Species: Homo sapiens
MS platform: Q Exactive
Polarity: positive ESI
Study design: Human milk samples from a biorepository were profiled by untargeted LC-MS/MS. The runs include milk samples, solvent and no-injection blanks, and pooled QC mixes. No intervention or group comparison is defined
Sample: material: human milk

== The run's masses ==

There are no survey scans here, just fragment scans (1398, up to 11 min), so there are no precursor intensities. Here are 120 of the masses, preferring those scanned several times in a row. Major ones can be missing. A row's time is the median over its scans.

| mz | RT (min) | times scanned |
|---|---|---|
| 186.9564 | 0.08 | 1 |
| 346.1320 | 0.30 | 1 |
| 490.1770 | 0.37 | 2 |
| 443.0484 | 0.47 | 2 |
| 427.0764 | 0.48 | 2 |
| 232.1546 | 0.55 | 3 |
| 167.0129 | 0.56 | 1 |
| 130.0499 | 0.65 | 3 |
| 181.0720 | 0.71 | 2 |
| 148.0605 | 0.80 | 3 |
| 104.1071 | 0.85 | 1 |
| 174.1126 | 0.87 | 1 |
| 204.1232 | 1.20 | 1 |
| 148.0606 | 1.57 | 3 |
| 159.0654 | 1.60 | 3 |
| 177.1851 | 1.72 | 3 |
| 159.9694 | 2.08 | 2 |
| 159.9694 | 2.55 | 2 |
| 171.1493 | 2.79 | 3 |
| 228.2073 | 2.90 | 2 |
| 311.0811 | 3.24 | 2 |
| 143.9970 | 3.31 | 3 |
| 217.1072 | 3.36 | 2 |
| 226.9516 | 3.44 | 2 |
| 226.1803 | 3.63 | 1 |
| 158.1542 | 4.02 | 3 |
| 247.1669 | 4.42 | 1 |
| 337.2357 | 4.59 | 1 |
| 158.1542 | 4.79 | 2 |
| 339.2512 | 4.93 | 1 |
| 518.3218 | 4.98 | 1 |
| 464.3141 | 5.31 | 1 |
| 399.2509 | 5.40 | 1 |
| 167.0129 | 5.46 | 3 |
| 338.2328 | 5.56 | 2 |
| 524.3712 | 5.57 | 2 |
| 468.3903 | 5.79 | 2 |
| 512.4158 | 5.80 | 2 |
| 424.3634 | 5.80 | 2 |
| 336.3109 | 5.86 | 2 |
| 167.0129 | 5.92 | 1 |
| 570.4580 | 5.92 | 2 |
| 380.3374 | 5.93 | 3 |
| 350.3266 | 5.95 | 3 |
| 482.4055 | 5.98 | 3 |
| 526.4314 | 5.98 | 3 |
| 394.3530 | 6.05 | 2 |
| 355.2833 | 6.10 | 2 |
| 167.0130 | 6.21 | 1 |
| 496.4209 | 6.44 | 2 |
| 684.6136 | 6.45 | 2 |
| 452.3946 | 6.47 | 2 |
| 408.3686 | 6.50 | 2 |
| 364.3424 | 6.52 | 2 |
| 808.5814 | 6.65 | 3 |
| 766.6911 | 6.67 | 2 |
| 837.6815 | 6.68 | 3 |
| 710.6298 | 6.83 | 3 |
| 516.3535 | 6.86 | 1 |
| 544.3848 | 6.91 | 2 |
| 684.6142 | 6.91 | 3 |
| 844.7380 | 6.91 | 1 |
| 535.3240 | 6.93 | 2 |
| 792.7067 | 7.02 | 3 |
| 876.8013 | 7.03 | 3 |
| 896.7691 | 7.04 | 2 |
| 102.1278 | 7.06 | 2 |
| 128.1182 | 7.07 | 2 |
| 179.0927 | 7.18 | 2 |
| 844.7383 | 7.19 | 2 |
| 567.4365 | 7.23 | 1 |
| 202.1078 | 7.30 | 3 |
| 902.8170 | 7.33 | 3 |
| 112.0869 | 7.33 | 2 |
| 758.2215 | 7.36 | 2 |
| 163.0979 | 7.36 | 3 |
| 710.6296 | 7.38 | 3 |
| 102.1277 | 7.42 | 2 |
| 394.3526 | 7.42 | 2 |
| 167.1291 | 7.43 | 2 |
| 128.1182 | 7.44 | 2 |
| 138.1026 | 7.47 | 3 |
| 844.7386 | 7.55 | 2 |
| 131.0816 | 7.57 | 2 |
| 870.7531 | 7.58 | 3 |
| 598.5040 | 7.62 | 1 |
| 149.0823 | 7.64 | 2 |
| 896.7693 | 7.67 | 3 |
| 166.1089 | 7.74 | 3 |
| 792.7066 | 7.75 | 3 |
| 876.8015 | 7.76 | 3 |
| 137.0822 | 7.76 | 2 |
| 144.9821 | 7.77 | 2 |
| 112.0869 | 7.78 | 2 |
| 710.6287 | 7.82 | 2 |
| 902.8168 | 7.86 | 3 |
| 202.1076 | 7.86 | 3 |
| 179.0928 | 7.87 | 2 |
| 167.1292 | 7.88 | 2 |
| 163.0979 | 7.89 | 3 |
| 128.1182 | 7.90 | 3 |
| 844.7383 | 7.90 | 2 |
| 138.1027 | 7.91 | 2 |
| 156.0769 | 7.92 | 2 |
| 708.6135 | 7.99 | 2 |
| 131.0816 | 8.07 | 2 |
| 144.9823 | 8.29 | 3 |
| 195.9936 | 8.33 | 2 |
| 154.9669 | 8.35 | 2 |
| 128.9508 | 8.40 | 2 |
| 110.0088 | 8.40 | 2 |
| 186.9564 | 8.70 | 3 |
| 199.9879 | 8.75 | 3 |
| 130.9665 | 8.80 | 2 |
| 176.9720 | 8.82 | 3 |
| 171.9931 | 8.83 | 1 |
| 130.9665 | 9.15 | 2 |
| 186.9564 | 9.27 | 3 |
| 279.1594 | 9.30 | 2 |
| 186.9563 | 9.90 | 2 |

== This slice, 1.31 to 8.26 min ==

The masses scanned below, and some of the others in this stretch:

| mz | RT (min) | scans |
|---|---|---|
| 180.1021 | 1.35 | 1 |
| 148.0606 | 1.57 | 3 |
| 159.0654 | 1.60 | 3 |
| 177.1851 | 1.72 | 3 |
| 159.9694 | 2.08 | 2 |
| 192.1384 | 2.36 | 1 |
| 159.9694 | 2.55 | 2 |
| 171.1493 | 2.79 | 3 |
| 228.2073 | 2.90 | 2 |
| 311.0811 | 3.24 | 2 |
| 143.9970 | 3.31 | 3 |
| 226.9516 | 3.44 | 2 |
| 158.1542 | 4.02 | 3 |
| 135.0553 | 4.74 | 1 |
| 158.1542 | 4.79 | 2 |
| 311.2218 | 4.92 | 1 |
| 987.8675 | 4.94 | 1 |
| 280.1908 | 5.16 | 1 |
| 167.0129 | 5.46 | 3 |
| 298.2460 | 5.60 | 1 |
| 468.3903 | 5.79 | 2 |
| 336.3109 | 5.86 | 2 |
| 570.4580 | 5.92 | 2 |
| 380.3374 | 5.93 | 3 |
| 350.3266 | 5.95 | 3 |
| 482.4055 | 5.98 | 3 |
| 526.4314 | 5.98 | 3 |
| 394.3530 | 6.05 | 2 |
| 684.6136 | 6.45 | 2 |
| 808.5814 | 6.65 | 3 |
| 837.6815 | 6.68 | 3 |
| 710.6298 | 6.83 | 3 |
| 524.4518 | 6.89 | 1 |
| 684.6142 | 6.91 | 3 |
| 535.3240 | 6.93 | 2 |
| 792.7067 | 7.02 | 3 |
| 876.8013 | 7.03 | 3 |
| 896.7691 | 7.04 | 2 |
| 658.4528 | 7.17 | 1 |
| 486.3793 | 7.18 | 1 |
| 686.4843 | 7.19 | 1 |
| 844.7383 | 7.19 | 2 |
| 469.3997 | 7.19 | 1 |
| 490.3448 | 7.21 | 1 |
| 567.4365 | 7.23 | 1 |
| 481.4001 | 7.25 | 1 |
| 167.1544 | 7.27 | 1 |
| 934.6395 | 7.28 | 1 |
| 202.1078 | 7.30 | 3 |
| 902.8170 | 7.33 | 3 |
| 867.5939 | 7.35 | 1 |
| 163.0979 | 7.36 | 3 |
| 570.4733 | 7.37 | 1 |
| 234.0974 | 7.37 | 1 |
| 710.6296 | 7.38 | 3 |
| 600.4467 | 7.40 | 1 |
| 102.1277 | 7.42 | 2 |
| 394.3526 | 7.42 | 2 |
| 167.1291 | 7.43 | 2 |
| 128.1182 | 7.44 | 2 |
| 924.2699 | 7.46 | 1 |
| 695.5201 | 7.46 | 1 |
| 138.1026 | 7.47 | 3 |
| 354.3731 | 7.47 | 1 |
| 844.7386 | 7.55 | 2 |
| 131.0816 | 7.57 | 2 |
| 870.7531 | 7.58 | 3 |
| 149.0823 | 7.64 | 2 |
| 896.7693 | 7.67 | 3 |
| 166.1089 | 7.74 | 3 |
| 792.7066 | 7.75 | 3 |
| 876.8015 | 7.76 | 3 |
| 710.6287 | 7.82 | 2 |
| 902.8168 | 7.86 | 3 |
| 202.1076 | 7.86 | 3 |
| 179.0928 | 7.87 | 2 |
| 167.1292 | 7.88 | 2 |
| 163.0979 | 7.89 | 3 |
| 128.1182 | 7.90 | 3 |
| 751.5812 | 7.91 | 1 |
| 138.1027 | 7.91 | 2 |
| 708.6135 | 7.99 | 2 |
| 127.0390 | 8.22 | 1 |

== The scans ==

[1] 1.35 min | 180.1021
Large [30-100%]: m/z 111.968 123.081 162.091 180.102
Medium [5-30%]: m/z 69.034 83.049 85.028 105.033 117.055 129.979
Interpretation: The ion is C10H14NO2+. Confidence 0.97.
Annotated peaks:
  69.034 = C4H5O+ loss of C6H9NO
  83.049 = C5H7O+ loss of C5H7NO
  85.028 = C4H5O2+ loss of C6H9N
  105.033 = C7H5O+ loss of C3H9NO
  123.081 = C8H11O+ loss of C2H3NO
  162.091 = C10H12NO+ loss of H2O
  180.102 = C10H14NO2+ (precursor)

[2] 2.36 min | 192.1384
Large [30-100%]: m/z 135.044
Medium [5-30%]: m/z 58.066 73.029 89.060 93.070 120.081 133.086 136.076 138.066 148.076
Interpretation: By mass alone: 148.076 C9H10NO+, 136.076 C8H10NO+, 120.081 C8H10N+, 93.070 C7H9+, 58.066 C3H8N+.

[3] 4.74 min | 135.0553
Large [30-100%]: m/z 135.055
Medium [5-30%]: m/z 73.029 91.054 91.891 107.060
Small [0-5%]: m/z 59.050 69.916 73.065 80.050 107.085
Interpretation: The ion is C7H7N2O+.

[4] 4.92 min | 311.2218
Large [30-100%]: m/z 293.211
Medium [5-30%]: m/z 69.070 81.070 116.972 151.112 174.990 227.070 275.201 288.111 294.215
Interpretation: Ion formula probably C18H31O4+. Confidence 0.89.
Annotated peaks:
  69.070 = C5H9+
  81.070 = C6H9+
  151.112 = C10H15O+ loss of C8H16O3
  275.201 = C18H27O2+ loss of 2 H2O
  293.211 = C18H29O3+ loss of H2O

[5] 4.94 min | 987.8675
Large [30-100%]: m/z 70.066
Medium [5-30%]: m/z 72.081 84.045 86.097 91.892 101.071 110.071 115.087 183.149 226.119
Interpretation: By mass alone: 115.087 C5H11N2O+, 110.071 C5H8N3+, 101.071 C4H9N2O+, 86.097 C5H12N+, 84.045 C4H6NO+, 72.081 C4H10N+, 70.066 C4H8N+. Possible markers: 110.071 (histidine immonium), 86.097 (leucine or isoleucine immonium), 84.045 (glutamate or glutamine fragment).

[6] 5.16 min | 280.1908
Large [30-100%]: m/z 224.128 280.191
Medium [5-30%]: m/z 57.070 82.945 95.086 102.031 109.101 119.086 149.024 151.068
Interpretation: Ion formula probably C16H26NO3+. Confidence 0.55.
Annotated peaks:
  57.070 = C4H9+
  95.086 = C7H11+ loss of C9H15NO3
  109.101 = C8H13+ loss of C8H13NO3
  119.086 = C9H11+ loss of C7H15NO3
  149.024 = C8H5O3+
  224.128 = C12H18NO3+ loss of C4H8
  280.191 = C16H26NO3+ (precursor)

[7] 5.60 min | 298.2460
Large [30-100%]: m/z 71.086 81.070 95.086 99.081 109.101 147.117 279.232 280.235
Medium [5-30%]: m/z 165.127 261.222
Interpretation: The ion is C18H33O3+. What was isolated is the M+1 isotope of that ion. Confidence 0.98.

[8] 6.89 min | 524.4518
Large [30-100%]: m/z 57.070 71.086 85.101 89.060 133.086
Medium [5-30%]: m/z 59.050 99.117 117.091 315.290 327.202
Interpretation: Tentatively CCCCCCCCCCCCCCCCOCCOCCOCCOCCOCCOCCO or a related isomer (C28H58O7, [M+NH4]+). Confidence 0.63. Class: Organooxygen compounds.
Annotated peaks:
  57.070 = C4H9+
  59.050 = C3H7O+
  71.086 = C5H11+
  85.101 = C6H13+
  99.117 = C7H15+
  117.091 = C6H13O2+

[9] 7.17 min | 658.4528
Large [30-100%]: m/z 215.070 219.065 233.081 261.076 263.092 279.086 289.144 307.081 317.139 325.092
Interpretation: Ion formula probably C35H64NO10+. Confidence 0.67.
Annotated peaks:
  215.070 = C13H11O3+
  219.065 = C12H11O4+
  233.081 = C13H13O4+
  261.076 = C14H13O5+
  263.092 = C14H15O5+
  279.086 = C14H15O6+
  289.144 = C17H21O4+
  307.081 = C15H15O7+
  317.139 = C18H21O5+
  325.092 = C15H17O8+

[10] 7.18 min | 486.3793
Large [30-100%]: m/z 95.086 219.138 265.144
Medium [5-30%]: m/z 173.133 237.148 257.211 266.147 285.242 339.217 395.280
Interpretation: Likely formula C27H48O6 ([M+NH4]+, ion C27H52NO6+). This scan alone may not settle the call. Confidence 0.81.
Annotated peaks:
  95.086 = C7H11+
  173.133 = C13H17+
  219.138 = C14H19O2+
  237.148 = C14H21O3+
  257.211 = C15H29O3+
  265.144 = C15H21O4+
  285.242 = C17H33O3+

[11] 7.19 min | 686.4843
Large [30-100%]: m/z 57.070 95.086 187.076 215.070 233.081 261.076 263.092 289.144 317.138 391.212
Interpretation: By mass alone: 95.086 C7H11+, 57.070 C4H9+.

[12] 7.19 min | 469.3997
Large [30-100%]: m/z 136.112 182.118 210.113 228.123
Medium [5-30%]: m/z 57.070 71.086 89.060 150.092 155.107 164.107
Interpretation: By mass alone: 164.107 C10H14NO+, 155.107 C9H15O2+, 150.092 C9H12NO+, 136.112 C9H14N+, 89.060 C4H9O2+, 71.086 C5H11+, 57.070 C4H9+.

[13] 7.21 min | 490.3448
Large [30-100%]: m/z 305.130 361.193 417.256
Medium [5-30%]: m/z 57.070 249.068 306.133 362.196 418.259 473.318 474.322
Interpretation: Ion formula probably C29H49NO3P+. Confidence 0.77. Class: Benzene and substituted derivatives. This scan alone may not settle the call.
Structure candidates for C29H45O3P [M+NH4]+, most likely first:
  bis(2,4-ditert-butylphenyl) methyl phosphite, COP(Oc1ccc(C(C)(C)C)cc1C(C)(C)C)Oc1ccc(C(C)(C)C)cc1C(C)(C)C: 0.29
  CC(C)(C)c1ccc(OP(C)(=O)Oc2ccc(C(C)(C)C)cc2C(C)(C)C)c(C(C)(C)C)c1: 0.08
  other: 0.63
Annotated peaks:
  57.070 = C4H9+
  249.068 = C13H14O3P+
  305.130 = C17H22O3P+ loss of C12H27N
  361.193 = C21H30O3P+ loss of C8H19N
  417.256 = C25H38O3P+ loss of C4H11N
  473.318 = C29H46O3P+ loss of NH3

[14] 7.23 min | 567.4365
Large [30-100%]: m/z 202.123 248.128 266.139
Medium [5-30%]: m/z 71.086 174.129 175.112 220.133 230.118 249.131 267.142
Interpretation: Ion formula probably C32H59N2O6+. Confidence 0.66.
Annotated peaks:
  71.086 = C5H11+
  174.129 = C12H16N+
  175.112 = C12H15O+
  202.123 = C13H16NO+
  220.133 = C13H18NO2+
  230.118 = C14H16NO2+
  248.128 = C14H18NO3+
  266.139 = C14H20NO4+

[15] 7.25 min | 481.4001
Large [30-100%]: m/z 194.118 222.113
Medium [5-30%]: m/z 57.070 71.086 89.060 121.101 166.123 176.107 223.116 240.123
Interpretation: Likely formula C28H49NO4 ([M+NH4]+, ion C28H53N2O4+). Confidence 0.80.
Annotated peaks:
  57.070 = C4H9+
  71.086 = C5H11+
  121.101 = C9H13+
  166.123 = C10H16NO+
  176.107 = C11H14NO+
  194.118 = C11H16NO2+
  222.113 = C12H16NO3+
  240.123 = C12H18NO4+

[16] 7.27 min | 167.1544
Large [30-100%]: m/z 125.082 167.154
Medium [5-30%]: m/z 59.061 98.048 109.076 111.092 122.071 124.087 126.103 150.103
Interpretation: Ion formula probably C10H19N2+. This scan alone may not settle the call. Some main peaks are unassigned, so the spectrum may be mixed.

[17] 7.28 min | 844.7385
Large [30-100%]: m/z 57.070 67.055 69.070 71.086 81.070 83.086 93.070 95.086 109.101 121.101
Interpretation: Likely formula C53H94O6 ([M+NH4]+, ion C53H98NO6+). Confidence 0.90.
Annotated peaks:
  57.070 = C4H9+
  67.055 = C5H7+
  69.070 = C5H9+
  71.086 = C5H11+
  81.070 = C6H9+
  83.086 = C6H11+
  93.070 = C7H9+
  95.086 = C7H11+
  109.101 = C8H13+
  121.101 = C9H13+

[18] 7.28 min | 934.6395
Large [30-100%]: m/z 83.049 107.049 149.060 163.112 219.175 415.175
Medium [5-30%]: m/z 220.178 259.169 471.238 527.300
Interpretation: Tentatively CC(C)(C)c1cc(CCC(=O)OCC(CO)(COC(=O)CCc2cc(C(C)(C)C)c(O)c(C(C)(C)C)c2)COC(=O)CCc2cc(C(C)(C)C)c(O)c(C(C)(C)C)c2)cc(C(C)(C)C)c1O (C56H84O10, [M+NH4]+). Confidence 0.68. Class: Benzene and substituted derivatives.
Structure candidates for C56H84O10 [M+NH4]+, most likely first:
  CC(C)(C)c1cc(CCC(=O)OCC(CO)(COC(=O)CCc2cc(C(C)(C)C)c(O)c(C(C)(C)C)c2)COC(=O)CCc2cc(C(C)(C)C)c(O)c(C(C)(C)C)c2)cc(C(C)(C)C)c1O: 0.68
  other: 0.32
Annotated peaks:
  83.049 = C5H7O+
  107.049 = C7H7O+
  149.060 = C9H9O2+
  163.112 = C11H15O+
  219.175 = C15H23O+
  259.169 = C17H23O2+
  415.175 = C23H27O7+
  471.238 = C27H35O7+
  527.300 = C31H43O7+

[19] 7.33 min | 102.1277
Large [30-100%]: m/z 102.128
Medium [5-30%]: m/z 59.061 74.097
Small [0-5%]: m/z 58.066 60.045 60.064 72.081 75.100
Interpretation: [M+H]+ of C6H15N, probably Triethylamine, CCN(CC)CC. Confidence 0.79. Class: Organonitrogen compounds.
Structure candidates for C6H15N [M+H]+, most likely first:
  Triethylamine, CCN(CC)CC: 0.79
  other: 0.21
Annotated peaks:
  58.066 = C3H8N+ loss of C3H8
  72.081 = C4H10N+ loss of C2H6
  74.097 = C4H12N+ loss of C2H4
  102.128 = C6H16N+ (precursor)

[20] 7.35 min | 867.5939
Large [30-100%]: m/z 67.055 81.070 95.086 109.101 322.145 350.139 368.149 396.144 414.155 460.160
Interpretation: By mass alone: 109.101 C8H13+, 95.086 C7H11+, 81.070 C6H9+, 67.055 C5H7+.

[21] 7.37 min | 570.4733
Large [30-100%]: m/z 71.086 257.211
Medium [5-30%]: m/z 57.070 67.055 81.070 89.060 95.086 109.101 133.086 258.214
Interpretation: Ion formula probably C33H64NO6+.
Annotated peaks:
  57.070 = C4H9+
  67.055 = C5H7+
  71.086 = C5H11+
  81.070 = C6H9+
  95.086 = C7H11+
  109.101 = C8H13+
  257.211 = C15H29O3+

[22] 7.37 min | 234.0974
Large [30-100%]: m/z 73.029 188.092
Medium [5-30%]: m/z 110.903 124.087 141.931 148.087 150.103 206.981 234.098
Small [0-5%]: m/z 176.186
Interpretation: Likely formula C9H15NO6 ([M+H]+, ion C9H16NO6+). Confidence 0.81. Class: Carboxylic acids and derivatives. This scan alone may not settle the call.
Structure candidates for C9H15NO6 [M+H]+, most likely first:
  2-[bis(2-formyloxyethyl)amino]ethyl formate, O=COCCN(CCOC=O)CCOC=O: 0.41
  3-[bis(2-formyloxyethyl)amino]propanoic acid, O=COCCN(CCOC=O)CCC(=O)O: 0.04
  other: 0.55
Annotated peaks:
  73.029 = C3H5O2+ loss of C6H11NO4
  188.092 = C8H14NO4+ loss of CH2O2
  234.098 = C9H16NO6+ (precursor)

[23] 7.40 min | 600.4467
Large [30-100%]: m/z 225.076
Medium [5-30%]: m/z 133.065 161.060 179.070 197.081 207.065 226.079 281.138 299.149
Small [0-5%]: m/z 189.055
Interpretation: Likely formula C33H58O8 ([M+NH4]+, ion C33H62NO8+). Confidence 0.82. Class: Carboxylic acids and derivatives.
Annotated peaks:
  133.065 = C9H9O+
  161.060 = C10H9O2+
  179.070 = C10H11O3+
  189.055 = C11H9O3+
  197.081 = C10H13O4+
  207.065 = C11H11O4+
  225.076 = C11H13O5+
  281.138 = C15H21O5+
  299.149 = C15H23O6+

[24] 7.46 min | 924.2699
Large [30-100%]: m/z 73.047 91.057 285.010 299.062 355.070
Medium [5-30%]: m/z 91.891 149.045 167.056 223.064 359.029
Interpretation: Likely siloxane background ion. Confidence 0.95.

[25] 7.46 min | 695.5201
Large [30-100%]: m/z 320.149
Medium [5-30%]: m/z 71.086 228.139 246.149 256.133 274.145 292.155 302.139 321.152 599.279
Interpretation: By mass alone: 71.086 C5H11+. Ranked ion formulas (unconfirmed): C39H71N2O8+, score 0.10.

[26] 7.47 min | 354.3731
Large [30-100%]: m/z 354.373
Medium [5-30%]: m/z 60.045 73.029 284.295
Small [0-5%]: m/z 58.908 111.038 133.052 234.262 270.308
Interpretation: Ion formula probably C23H48NO+. This scan alone may not settle the call. Confidence 0.69.
Annotated peaks:
  60.045 = C2H6NO+
  284.295 = C18H38NO+ loss of C5H10
  354.373 = C23H48NO+ (precursor)

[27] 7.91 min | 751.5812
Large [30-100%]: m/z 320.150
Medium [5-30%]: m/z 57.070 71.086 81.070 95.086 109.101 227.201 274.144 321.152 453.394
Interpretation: By mass alone: 109.101 C8H13+, 95.086 C7H11+, 81.070 C6H9+, 71.086 C5H11+.

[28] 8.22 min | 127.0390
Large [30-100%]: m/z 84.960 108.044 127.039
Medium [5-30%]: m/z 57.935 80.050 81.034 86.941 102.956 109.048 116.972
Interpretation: The ion is C6H7O3+.

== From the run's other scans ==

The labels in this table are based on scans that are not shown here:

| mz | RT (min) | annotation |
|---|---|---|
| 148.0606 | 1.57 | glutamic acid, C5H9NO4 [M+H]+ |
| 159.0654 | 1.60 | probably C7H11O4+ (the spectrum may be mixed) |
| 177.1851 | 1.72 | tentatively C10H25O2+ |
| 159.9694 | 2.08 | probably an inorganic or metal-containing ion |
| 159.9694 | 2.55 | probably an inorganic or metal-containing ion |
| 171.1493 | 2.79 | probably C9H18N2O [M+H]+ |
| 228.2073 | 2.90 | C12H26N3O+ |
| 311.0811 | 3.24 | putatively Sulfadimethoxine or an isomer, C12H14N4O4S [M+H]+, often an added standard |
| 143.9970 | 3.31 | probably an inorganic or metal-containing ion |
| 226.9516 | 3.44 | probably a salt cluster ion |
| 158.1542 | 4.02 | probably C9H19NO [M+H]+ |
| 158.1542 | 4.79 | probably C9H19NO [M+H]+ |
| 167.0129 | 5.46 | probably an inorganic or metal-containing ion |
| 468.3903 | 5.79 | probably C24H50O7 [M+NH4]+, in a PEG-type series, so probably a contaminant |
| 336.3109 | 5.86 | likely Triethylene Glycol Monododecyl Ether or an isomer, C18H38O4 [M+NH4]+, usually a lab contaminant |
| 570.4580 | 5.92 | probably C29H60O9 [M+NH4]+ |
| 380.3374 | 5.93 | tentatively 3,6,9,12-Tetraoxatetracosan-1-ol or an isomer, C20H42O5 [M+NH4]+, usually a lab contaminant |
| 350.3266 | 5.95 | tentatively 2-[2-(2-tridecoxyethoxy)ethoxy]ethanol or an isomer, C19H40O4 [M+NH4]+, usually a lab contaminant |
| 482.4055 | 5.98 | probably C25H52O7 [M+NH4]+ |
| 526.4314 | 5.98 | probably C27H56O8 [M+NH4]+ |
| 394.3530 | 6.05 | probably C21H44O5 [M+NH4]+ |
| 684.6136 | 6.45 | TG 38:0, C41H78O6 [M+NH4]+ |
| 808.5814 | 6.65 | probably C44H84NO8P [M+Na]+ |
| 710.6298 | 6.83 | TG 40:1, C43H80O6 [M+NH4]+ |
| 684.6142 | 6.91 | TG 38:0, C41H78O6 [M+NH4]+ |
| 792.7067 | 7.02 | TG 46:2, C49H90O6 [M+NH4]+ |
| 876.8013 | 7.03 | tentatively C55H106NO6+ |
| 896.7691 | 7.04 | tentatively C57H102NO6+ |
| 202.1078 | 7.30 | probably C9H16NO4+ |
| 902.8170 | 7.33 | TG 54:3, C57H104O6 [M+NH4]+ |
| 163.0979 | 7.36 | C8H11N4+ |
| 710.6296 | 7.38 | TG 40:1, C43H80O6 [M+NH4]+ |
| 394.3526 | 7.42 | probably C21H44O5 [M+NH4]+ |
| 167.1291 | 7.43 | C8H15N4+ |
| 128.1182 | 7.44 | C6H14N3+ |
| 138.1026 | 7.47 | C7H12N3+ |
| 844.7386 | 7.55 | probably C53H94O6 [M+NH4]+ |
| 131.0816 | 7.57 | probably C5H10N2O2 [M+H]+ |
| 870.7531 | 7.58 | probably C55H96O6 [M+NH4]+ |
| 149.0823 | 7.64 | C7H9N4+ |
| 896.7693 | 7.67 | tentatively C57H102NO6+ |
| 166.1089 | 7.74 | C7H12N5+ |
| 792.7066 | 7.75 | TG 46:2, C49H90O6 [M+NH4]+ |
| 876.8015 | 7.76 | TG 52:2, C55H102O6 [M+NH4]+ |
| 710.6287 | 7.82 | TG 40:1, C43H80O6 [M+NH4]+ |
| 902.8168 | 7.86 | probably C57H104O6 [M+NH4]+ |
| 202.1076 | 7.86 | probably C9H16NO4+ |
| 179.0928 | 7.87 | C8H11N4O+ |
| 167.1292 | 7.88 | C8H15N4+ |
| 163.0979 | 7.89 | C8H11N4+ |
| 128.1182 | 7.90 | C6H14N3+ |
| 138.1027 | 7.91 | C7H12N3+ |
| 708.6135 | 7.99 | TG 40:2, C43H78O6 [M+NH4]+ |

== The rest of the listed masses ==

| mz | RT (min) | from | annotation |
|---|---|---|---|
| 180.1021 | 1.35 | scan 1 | C10H14NO2+ |
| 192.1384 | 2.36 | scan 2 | no label |
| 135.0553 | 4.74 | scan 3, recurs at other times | probably C7H7N2O+ (perhaps background, or a peak's tail) |
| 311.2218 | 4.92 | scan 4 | tentatively C18H31O4+ |
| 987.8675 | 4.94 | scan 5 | no label |
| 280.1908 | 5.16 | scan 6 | tentatively C16H26NO3+ |
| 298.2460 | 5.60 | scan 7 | perhaps an isotope peak of C18H33O3+ |
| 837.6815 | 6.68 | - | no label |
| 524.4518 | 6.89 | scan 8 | tentatively CCCCCCCCCCCCCCCCOCCOCCOCCOCCOCCOCCO or an isomer, C28H58O7 [M+NH4]+, usually a lab contaminant |
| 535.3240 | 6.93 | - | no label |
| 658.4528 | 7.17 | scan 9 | tentatively C35H64NO10+ |
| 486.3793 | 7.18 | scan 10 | probably C27H48O6 [M+NH4]+ |
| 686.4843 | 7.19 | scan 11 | no label |
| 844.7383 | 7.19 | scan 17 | probably C53H94O6 [M+NH4]+ |
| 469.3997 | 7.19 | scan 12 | no label |
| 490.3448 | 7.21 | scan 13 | tentatively C29H49NO3P+ |
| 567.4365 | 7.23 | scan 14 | tentatively C32H59N2O6+ |
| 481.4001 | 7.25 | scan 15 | probably C28H49NO4 [M+NH4]+ |
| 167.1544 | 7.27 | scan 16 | tentatively C10H19N2+ (the spectrum may be mixed) |
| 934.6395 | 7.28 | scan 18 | tentatively CC(C)(C)c1cc(CCC(=O)OCC(CO)(COC(=O)CCc2cc(C(C)(C)C)c(O)c(C(C)(C)C)c2)COC(=O)CCc2cc(C(C)(C)C)c(O)c(C(C)(C)C)c2)cc(C(C)(C)C)c1O, C56H84O10 [M+NH4]+, usually a lab contaminant |
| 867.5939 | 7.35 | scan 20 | no label |
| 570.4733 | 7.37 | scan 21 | tentatively C33H64NO6+ |
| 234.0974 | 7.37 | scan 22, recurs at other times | probably C9H15NO6 [M+H]+ (perhaps background, or a peak's tail) |
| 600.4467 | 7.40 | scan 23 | probably C33H58O8 [M+NH4]+ |
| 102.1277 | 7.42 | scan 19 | likely Triethylamine, C6H15N [M+H]+, usually a lab contaminant |
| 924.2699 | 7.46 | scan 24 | probably a siloxane background ion |
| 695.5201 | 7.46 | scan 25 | no label |
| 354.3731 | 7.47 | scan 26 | tentatively C23H48NO+ |
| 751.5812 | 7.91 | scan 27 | no label |
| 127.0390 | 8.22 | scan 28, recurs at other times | probably C6H7O3+ (perhaps background, or a peak's tail) |